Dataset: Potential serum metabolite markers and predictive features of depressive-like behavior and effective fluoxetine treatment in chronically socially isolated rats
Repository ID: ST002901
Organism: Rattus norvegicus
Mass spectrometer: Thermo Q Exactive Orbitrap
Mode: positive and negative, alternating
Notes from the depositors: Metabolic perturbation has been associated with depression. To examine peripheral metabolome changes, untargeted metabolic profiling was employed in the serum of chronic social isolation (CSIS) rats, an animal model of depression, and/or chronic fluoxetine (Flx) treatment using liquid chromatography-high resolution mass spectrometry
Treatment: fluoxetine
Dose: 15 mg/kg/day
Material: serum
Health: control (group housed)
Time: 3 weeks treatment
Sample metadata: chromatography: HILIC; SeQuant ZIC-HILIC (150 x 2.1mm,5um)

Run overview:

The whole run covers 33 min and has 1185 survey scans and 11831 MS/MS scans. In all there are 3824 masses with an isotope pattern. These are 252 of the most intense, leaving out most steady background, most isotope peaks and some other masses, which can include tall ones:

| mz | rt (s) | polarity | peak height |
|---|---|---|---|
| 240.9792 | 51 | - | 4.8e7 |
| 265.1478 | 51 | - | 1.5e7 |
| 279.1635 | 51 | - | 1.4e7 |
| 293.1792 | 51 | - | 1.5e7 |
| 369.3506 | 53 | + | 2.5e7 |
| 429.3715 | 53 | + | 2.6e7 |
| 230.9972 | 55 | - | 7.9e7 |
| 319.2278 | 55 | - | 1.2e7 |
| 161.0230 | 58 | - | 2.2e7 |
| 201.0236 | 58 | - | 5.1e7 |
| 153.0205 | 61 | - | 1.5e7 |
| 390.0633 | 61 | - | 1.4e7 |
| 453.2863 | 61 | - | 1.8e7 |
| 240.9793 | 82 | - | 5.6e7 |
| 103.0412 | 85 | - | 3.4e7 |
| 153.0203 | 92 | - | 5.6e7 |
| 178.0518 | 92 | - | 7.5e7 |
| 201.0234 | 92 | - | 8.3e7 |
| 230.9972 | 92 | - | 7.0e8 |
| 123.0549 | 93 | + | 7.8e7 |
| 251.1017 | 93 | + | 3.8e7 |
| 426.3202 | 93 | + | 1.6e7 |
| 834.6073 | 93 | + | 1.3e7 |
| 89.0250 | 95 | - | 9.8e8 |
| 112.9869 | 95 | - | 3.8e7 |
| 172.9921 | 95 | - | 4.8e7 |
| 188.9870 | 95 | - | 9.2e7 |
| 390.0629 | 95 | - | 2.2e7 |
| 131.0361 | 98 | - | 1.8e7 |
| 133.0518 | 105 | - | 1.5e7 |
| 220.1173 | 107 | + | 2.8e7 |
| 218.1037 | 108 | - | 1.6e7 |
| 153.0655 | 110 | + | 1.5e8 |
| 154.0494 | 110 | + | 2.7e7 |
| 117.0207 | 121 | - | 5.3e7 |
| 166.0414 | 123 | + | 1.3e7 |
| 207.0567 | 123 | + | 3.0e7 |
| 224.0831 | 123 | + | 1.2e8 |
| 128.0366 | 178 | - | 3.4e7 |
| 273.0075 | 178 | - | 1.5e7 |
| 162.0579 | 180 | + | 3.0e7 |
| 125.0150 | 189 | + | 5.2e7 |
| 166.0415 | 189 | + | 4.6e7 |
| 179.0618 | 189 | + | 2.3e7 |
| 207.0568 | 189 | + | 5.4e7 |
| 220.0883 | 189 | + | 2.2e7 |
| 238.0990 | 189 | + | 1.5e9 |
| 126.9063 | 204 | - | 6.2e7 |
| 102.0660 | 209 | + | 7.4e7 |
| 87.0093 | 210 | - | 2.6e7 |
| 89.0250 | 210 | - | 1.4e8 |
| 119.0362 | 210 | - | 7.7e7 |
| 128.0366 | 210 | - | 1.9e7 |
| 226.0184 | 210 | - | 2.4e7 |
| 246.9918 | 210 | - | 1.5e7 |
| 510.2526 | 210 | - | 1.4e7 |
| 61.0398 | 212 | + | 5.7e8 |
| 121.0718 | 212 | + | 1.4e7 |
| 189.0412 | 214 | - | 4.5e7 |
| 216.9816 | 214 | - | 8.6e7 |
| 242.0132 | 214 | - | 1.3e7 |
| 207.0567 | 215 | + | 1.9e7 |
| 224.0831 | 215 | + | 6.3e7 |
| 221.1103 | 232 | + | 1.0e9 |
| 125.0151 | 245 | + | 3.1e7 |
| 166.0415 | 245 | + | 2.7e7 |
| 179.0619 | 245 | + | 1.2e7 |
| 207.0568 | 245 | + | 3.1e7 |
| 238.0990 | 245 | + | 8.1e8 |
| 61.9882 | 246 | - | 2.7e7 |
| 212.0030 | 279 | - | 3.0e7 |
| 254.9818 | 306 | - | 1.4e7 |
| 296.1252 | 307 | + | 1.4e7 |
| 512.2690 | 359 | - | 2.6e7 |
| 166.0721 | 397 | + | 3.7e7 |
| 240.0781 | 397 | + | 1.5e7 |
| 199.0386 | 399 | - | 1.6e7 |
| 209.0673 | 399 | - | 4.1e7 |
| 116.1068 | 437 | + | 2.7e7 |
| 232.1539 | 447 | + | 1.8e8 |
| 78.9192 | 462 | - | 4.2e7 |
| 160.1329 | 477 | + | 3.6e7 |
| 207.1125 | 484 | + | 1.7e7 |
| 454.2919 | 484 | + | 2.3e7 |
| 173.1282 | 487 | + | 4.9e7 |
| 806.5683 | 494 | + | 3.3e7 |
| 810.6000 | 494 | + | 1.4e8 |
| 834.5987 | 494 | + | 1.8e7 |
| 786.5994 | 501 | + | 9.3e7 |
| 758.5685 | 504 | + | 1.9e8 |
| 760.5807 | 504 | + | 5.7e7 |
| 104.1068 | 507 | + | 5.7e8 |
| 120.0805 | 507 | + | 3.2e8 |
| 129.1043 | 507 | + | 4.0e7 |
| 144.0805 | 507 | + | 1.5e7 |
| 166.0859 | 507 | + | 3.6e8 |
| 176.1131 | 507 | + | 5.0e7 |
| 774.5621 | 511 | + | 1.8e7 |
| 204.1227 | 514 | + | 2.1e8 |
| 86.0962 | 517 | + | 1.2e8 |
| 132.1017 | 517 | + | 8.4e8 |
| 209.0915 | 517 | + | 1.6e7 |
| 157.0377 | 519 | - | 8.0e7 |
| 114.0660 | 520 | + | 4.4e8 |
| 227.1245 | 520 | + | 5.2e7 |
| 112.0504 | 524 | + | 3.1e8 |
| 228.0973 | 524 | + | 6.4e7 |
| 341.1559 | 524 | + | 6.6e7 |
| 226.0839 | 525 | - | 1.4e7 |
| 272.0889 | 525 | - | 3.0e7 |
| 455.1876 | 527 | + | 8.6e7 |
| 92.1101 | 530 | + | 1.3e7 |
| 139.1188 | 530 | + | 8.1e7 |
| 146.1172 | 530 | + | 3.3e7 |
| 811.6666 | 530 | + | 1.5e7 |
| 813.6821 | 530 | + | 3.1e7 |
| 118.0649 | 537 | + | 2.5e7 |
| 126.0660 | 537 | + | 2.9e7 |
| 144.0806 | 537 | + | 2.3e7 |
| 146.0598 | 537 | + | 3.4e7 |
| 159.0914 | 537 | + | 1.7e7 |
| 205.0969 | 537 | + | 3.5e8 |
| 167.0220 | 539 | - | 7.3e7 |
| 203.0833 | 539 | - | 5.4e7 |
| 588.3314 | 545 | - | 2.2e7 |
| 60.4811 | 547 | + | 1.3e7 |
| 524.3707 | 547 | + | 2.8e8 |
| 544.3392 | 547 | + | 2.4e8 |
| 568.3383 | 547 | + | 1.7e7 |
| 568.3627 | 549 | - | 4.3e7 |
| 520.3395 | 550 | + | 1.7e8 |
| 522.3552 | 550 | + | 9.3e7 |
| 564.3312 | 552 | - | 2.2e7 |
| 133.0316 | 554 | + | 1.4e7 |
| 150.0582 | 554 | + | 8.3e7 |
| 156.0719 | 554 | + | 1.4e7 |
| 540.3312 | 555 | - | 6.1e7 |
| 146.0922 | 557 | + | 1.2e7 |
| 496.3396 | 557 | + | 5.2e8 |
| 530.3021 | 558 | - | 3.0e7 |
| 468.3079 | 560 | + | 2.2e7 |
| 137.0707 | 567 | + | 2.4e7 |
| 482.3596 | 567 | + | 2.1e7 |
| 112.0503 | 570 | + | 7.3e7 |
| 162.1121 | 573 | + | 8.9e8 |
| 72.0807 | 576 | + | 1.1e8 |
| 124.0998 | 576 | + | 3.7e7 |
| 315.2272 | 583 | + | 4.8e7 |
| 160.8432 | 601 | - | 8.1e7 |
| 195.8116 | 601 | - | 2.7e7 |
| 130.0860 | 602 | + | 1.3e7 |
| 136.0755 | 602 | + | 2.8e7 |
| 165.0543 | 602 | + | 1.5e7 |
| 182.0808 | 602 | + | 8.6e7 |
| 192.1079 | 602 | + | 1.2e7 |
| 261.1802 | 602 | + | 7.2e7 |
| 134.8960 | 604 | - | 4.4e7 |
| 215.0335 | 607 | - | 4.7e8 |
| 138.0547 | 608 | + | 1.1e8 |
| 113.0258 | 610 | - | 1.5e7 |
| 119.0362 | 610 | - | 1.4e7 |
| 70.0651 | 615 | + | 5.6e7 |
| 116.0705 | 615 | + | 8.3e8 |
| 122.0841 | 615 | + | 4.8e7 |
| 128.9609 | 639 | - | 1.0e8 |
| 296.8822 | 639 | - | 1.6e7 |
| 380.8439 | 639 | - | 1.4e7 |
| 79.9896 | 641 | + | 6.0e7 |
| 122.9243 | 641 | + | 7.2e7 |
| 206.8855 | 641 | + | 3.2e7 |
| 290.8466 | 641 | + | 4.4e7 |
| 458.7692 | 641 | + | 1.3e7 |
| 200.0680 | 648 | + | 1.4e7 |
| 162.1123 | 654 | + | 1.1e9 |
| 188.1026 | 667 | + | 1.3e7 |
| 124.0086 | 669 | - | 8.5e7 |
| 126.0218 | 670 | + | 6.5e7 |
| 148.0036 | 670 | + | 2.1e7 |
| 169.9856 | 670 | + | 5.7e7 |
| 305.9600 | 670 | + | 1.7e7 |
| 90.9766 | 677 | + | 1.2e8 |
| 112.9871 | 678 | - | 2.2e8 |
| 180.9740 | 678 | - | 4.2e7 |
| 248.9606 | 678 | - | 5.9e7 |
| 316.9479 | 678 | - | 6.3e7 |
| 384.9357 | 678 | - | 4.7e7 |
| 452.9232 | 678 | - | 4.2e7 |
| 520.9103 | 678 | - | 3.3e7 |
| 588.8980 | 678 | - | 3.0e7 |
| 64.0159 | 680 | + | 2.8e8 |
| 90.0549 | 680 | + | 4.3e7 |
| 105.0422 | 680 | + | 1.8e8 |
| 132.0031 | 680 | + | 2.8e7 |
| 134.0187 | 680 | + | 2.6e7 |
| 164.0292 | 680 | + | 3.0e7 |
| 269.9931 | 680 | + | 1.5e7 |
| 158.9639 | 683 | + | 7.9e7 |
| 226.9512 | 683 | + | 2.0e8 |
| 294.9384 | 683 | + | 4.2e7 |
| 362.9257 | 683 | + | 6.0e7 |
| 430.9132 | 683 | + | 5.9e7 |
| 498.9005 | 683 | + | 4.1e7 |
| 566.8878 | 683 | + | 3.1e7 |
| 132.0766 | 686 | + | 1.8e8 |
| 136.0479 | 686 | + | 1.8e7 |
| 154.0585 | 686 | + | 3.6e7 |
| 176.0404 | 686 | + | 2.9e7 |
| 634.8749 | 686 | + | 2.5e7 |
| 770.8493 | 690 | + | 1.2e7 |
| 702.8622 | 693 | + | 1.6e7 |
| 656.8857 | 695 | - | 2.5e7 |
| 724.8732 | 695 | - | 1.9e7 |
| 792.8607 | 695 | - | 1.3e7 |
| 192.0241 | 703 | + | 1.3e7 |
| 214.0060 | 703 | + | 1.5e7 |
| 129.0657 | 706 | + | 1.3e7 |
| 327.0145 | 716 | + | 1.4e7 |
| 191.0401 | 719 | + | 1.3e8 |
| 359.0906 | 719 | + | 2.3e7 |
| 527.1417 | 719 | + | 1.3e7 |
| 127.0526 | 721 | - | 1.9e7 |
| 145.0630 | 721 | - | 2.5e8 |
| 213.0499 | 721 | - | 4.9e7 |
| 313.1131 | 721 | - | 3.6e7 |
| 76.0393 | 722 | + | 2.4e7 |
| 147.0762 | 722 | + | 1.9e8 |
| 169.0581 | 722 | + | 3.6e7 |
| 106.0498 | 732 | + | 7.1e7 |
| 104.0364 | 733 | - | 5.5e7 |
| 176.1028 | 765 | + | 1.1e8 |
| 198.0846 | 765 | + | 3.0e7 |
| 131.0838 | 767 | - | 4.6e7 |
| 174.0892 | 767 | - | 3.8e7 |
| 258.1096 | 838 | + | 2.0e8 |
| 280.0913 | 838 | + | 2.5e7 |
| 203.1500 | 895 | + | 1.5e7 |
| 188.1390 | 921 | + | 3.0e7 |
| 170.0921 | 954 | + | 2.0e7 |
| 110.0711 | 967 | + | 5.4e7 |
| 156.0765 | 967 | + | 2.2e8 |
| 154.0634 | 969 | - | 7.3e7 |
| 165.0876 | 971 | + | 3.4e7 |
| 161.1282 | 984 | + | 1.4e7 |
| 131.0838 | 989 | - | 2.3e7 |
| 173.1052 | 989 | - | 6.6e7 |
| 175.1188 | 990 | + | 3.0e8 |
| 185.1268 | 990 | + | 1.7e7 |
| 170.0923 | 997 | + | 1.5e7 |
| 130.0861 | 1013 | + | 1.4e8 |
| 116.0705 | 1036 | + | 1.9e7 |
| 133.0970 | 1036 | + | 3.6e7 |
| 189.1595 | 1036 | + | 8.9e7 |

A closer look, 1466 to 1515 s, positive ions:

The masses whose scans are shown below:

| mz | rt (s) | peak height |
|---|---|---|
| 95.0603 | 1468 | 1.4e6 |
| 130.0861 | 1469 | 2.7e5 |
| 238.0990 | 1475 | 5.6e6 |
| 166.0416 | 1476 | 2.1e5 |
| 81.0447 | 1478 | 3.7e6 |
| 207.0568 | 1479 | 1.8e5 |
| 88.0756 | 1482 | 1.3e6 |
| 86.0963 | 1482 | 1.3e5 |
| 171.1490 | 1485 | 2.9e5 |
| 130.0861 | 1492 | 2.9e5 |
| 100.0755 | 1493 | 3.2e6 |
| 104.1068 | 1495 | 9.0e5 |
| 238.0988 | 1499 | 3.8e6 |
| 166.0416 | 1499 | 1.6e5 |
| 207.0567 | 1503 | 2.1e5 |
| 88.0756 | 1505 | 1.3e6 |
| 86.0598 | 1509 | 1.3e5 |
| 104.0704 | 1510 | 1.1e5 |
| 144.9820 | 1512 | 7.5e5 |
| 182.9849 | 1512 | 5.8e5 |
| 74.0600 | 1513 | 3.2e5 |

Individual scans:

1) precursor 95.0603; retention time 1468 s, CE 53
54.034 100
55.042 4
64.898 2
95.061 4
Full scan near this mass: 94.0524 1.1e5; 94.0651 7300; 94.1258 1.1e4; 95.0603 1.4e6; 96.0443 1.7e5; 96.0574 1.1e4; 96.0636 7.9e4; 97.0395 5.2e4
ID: Composition C5H7N2+; not identified further. (p = 0.96).
Annotated peaks:
  95.061 = C5H7N2+ precursor
  54.034 = C3H4N+ (loss of C2H3N)

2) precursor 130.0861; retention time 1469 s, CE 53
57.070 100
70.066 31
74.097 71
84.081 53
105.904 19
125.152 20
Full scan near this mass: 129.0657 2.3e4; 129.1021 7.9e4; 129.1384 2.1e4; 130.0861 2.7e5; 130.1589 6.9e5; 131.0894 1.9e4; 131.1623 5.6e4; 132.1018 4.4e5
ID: Likely formula C6H11NO2 ([M+H]+, ion C6H12NO2+). (p = 0.91).
Annotated peaks:
  84.081 = C5H10N+ (loss of CH2O2)
  74.097 = C4H12N+ (loss of C2O2)
  70.066 = C4H8N+ (loss of C2H4O2)
  57.070 = C4H9+ (loss of C2H3NO2)
Structure candidates for C6H11NO2 [M+H]+, most likely first:
  2-iminohexanoic acid, CCCCC(=N)C(=O)O: 4%
  2-imino-3-methylpentanoic acid, CCC(C)C(=N)C(=O)O: 4%
  Pipecolic acid, O=C(O)C1CCCCN1: 3%
  not listed: 89%

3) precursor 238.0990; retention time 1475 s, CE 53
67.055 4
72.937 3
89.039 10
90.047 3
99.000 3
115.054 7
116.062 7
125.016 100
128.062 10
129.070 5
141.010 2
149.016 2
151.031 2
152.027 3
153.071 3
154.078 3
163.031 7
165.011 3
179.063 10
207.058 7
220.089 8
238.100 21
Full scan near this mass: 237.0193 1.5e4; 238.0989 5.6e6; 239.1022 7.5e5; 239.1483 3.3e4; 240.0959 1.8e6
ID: Putatively Ketamine (C13H16ClNO, [M+H]+): CNC1(c2ccccc2Cl)CCCCC1=O.
Annotated peaks:
  238.100 = C13H17ClNO+ precursor
  165.011 = C9H6ClO+ (loss of C4H11N)
  163.031 = C10H8Cl+ (loss of C3H9NO)
  152.027 = C8H7ClN+ (loss of C5H10O)
  151.031 = C9H8Cl+ (loss of C4H9NO)
  149.016 = C9H6Cl+ (loss of C4H11NO)
  141.010 = C7H6ClO+ (loss of C6H11N)
  129.070 = C10H9+
  128.062 = C10H8+•
  125.016 = C7H6Cl+ chlorobenzyl
  115.054 = C9H7+
  99.000 = C5H4Cl+
  89.039 = C7H5+
  67.055 = C5H7+

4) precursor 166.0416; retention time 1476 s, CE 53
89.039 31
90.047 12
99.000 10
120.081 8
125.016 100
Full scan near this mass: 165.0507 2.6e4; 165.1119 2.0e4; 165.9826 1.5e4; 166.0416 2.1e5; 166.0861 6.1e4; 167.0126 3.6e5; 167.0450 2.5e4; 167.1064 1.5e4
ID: Composition C9H9ClN+; not identified further. (p = 0.99).
Annotated peaks:
  125.016 = C7H6Cl+ (loss of C2H3N)
  99.000 = C5H4Cl+ (loss of C4H5N)
  90.047 = C7H6+•
  89.039 = C7H5+ (loss of C2H4ClN)

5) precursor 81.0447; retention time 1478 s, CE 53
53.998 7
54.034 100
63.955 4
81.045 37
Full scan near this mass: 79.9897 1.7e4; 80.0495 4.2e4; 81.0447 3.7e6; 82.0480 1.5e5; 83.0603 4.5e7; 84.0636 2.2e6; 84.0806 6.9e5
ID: Composition C4H5N2+; not identified further. (p = 0.99).
Annotated peaks:
  81.045 = C4H5N2+ precursor
  54.034 = C3H4N+ (loss of HCN)
Structure candidates for C4H4N2 [M+H]+, most likely first:
  Pyrimidine, c1cncnc1: 7%
  Pyrazine, c1cnccn1: 7%
  not listed: 86%

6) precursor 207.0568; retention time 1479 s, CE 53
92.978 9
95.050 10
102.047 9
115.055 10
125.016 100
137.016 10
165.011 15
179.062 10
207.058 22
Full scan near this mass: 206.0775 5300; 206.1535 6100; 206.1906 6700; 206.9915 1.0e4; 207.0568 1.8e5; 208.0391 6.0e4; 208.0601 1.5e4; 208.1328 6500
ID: Composition C12H12ClO+; not identified further. (p = 0.99).
Annotated peaks:
  207.058 = C12H12ClO+ precursor
  179.062 = C11H12Cl+ (loss of CO)
  165.011 = C9H6ClO+ (loss of C3H6)
  137.016 = C8H6Cl+ (loss of C4H6O)
  125.016 = C7H6Cl+ (loss of C5H6O)
  115.055 = C9H7+ (loss of C3H5ClO)
  95.050 = C6H7O+
Structure candidates for C12H13ClO2 [M+H-H2O]+, most likely first:
  2-(2-chlorophenyl)-2-hydroxycyclohexan-1-one, O=C1CCCCC1(O)c1ccccc1Cl: 15%
  not listed: 85%

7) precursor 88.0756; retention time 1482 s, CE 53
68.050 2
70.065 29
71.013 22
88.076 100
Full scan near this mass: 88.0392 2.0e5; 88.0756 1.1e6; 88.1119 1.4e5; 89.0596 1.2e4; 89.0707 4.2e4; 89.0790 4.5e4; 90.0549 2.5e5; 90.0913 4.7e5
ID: Likely formula C4H9NO ([M+H]+, ion C4H10NO+). (p = 0.93).
Annotated peaks:
  88.076 = C4H10NO+ precursor
  70.065 = C4H8N+ (loss of H2O)
Structure candidates for C4H9NO [M+H]+, most likely first:
  2-(1-Aziridinyl)ethanol, OCCN1CC1: 17%
  pyrrolidin-3-ol, OC1CCNC1: 6%
  Morpholine, C1COCCN1: 6%
  3-aminobutan-2-one, CC(=O)C(C)N: 4%
  not listed: 67%

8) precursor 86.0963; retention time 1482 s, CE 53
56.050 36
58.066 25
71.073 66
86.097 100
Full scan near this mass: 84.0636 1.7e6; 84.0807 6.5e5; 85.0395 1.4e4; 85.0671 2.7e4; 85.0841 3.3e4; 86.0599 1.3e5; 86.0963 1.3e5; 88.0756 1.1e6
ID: Composition C5H12N+; not identified further. (p = 1.00).
Annotated peaks:
  86.097 = C5H12N+ precursor
  58.066 = C3H8N+ (loss of C2H4)
  56.050 = C3H6N+ (loss of C2H6)

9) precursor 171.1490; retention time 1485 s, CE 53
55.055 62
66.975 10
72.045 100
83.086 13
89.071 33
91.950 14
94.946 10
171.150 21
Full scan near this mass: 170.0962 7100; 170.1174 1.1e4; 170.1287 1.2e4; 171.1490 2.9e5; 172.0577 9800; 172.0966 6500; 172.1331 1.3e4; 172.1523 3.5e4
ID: Likely formula C9H18N2O ([M+H]+, ion C9H19N2O+). (p = 0.96).
Annotated peaks:
  171.150 = C9H19N2O+ precursor
  89.071 = C3H9N2O+ (loss of C6H10)
  83.086 = C6H11+ (loss of C3H8N2O)
  72.045 = C3H6NO+ (loss of C6H13N)
  55.055 = C4H7+
Structure candidates for C9H18N2O [M+H]+, most likely first:
  3-Cyclohexyl-1,1-dimethylurea, CN(C)C(=O)NC1CCCCC1: 39%
  not listed: 61%

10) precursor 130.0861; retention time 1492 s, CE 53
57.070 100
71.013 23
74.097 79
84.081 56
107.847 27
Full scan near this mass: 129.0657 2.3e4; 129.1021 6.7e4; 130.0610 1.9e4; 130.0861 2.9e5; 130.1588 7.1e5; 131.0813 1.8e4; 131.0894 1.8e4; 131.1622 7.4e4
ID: Composition C6H12NO2+; not identified further. (p = 1.00).
Annotated peaks:
  84.081 = C5H10N+ (loss of CH2O2)
  74.097 = C4H12N+ (loss of C2O2)
  71.013 = C3H3O2+ (loss of C3H9N)
  57.070 = C4H9+ (loss of C2H3NO2)
Structure candidates for C6H11NO2 [M+H]+, most likely first:
  Pipecolic acid, O=C(O)C1CCCCN1: 11%
  not listed: 89%

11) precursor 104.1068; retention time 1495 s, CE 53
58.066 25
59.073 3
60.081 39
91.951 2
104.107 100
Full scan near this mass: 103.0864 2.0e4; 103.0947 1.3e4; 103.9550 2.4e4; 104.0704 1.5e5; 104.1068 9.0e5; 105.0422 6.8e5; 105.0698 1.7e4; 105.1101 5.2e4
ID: Best structure, with high confidence: Choline, C[N+](C)(C)CCO (C5H14NO, [M]+). (p = 0.92). Likely class: Organonitrogen compounds.
Annotated peaks:
  104.107 = C5H14NO+ precursor
  60.081 = C3H10N+ protonated trimethylamine
  58.066 = C3H8N+ dimethyliminium
Structure candidates for C5H14NO [M]+, most likely first:
  Choline, C[N+](C)(C)CCO: 92%
  not listed: 8%

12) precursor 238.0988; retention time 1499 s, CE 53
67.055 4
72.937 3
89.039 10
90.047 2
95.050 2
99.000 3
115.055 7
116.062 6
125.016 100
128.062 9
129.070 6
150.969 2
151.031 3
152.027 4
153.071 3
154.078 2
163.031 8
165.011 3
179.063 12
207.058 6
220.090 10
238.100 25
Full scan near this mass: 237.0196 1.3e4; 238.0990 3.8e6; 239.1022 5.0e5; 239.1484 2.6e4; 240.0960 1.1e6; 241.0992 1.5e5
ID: Putatively Ketamine (C13H16ClNO, [M+H]+): CNC1(c2ccccc2Cl)CCCCC1=O.
Annotated peaks:
  238.100 = C13H17ClNO+ precursor
  165.011 = C9H6ClO+ (loss of C4H11N)
  163.031 = C10H8Cl+ (loss of C3H9NO)
  152.027 = C8H7ClN+ (loss of C5H10O)
  151.031 = C9H8Cl+ (loss of C4H9NO)
  129.070 = C10H9+
  125.016 = C7H6Cl+ chlorobenzyl
  115.055 = C9H7+
  99.000 = C5H4Cl+
  89.039 = C7H5+
  67.055 = C5H7+

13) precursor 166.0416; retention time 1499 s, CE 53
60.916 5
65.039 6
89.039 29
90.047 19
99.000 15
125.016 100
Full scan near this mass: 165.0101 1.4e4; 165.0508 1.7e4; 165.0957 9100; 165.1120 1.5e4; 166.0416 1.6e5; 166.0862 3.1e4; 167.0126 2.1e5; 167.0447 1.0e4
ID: Composition C9H9ClN+; not identified further. (p = 0.99).
Annotated peaks:
  125.016 = C7H6Cl+ (loss of C2H3N)
  99.000 = C5H4Cl+ (loss of C4H5N)
  90.047 = C7H6+•
  89.039 = C7H5+ (loss of C2H4ClN)
  65.039 = C5H5+

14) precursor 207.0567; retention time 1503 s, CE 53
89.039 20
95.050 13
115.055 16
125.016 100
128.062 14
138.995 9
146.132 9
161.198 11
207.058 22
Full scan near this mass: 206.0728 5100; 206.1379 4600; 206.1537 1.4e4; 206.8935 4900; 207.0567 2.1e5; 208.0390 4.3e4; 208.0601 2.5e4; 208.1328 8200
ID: Composition C12H12ClO+; not identified further. (p = 0.96).
Annotated peaks:
  207.058 = C12H12ClO+ precursor
  138.995 = C7H4ClO+ (loss of C5H8)
  128.062 = C10H8+•
  125.016 = C7H6Cl+ (loss of C5H6O)
  115.055 = C9H7+ (loss of C3H5ClO)
  95.050 = C6H7O+
  89.039 = C7H5+

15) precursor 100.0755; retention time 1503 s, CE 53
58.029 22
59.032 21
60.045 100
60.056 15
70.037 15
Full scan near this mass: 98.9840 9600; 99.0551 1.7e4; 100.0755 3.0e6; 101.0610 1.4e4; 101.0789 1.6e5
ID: Composition C5H10NO+; not identified further. (p = 1.00).
Annotated peaks:
  60.045 = C2H6NO+ (loss of C3H4)
  58.029 = C2H4NO+ (loss of C3H6)

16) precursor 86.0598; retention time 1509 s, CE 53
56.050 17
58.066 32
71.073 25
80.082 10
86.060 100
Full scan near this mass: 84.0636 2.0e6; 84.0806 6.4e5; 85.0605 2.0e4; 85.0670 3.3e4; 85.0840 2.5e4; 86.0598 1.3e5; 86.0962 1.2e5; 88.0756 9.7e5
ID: Likely formula C4H7NO ([M+H]+, ion C4H8NO+). (p = 0.87) The spectrum may be mixed.
Annotated peaks:
  86.060 = C4H8NO+ precursor
  58.066 = C3H8N+ (loss of CO)
  56.050 = C3H6N+ (loss of CH2O)
Structure candidates for C4H7NO [M+H]+, most likely first:
  2-Pyrrolidinone, OC1=NCCC1: 13%
  1-(aziridin-1-yl)ethanone, CC(=O)N1CC1: 4%
  not listed: 83%

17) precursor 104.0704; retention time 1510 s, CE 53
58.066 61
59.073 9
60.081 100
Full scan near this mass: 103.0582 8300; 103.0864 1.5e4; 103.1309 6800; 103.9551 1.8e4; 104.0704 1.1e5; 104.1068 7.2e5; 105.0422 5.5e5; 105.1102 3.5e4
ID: Likely formula C4H9NO2 ([M+H]+, ion C4H10NO2+). (p = 0.74) The spectrum may be mixed.
Annotated peaks:
  60.081 = C3H10N+ (loss of CO2)
  58.066 = C3H8N+ (loss of CH2O2)

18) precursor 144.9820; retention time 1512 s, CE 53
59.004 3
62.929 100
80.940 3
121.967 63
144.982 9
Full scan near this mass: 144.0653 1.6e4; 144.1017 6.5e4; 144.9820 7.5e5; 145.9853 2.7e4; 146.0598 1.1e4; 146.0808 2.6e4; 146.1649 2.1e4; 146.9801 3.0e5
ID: Reads as inorganic or metal-containing ion. (p = 0.80)

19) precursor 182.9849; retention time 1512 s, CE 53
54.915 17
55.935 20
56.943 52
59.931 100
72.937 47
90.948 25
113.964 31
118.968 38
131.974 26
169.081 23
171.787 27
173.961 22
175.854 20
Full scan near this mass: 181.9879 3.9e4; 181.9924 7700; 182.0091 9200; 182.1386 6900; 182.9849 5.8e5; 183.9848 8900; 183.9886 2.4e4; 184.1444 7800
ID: Reads as inorganic or metal-containing ion. (p = 0.80)

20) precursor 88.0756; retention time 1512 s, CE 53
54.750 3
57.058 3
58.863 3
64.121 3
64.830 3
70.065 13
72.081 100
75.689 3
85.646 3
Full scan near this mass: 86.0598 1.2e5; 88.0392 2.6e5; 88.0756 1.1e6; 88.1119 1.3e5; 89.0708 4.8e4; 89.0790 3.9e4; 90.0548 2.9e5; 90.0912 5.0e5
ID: Likely formula C4H9NO ([M+H]+, ion C4H10NO+).

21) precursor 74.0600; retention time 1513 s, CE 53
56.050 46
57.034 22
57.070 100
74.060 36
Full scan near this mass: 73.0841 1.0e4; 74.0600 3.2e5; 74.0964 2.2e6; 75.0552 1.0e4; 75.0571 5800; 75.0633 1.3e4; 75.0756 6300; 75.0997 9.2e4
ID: Likely formula C3H7NO ([M+H]+, ion C3H8NO+). The spectrum may be mixed.

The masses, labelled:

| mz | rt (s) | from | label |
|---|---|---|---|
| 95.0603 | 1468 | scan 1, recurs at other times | C5H7N2+ (perhaps background, or a peak's tail) |
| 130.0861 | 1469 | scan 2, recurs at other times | probably C6H11NO2 [M+H]+ (perhaps background, or a peak's tail) |
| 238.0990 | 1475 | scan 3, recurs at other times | putatively Ketamine, C13H16ClNO [M+H]+ (perhaps background, or a peak's tail) |
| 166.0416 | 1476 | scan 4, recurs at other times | C9H9ClN+ (perhaps background, or a peak's tail) |
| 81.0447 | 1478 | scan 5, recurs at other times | C4H5N2+ (perhaps background, or a peak's tail) |
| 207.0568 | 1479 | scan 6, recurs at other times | C12H12ClO+ (perhaps background, or a peak's tail) |
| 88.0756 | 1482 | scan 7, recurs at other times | probably C4H9NO [M+H]+ (perhaps background, or a peak's tail) |
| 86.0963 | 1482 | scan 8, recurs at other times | C5H12N+ (perhaps background, or a peak's tail) |
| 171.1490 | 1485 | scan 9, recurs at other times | probably C9H18N2O [M+H]+ (perhaps background, or a peak's tail) |
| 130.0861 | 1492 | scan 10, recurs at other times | C6H12NO2+ (perhaps background, or a peak's tail) |
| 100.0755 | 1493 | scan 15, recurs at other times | C5H10NO+ (perhaps background, or a peak's tail) |
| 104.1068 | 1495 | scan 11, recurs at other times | Choline, C5H14NO [M]+ (perhaps background, or a peak's tail) |
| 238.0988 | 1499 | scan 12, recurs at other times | putatively Ketamine, C13H16ClNO [M+H]+ (perhaps background, or a peak's tail) |
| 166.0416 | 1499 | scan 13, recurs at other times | C9H9ClN+ (perhaps background, or a peak's tail) |
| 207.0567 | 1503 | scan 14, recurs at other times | C12H12ClO+ (perhaps background, or a peak's tail) |
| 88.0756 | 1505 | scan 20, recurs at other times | probably C4H9NO [M+H]+ (perhaps background, or a peak's tail) |
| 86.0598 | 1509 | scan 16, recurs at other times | probably C4H7NO [M+H]+ (the spectrum may be mixed) (perhaps background, or a peak's tail) |
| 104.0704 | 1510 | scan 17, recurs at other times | probably C4H9NO2 [M+H]+ (the spectrum may be mixed) (perhaps background, or a peak's tail) |
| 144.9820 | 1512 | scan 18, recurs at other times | probably an inorganic or metal-containing ion (perhaps background, or a peak's tail) |
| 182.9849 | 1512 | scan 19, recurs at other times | probably an inorganic or metal-containing ion (perhaps background, or a peak's tail) |
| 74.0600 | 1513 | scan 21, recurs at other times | probably C3H7NO [M+H]+ (the spectrum may be mixed) (perhaps background, or a peak's tail) |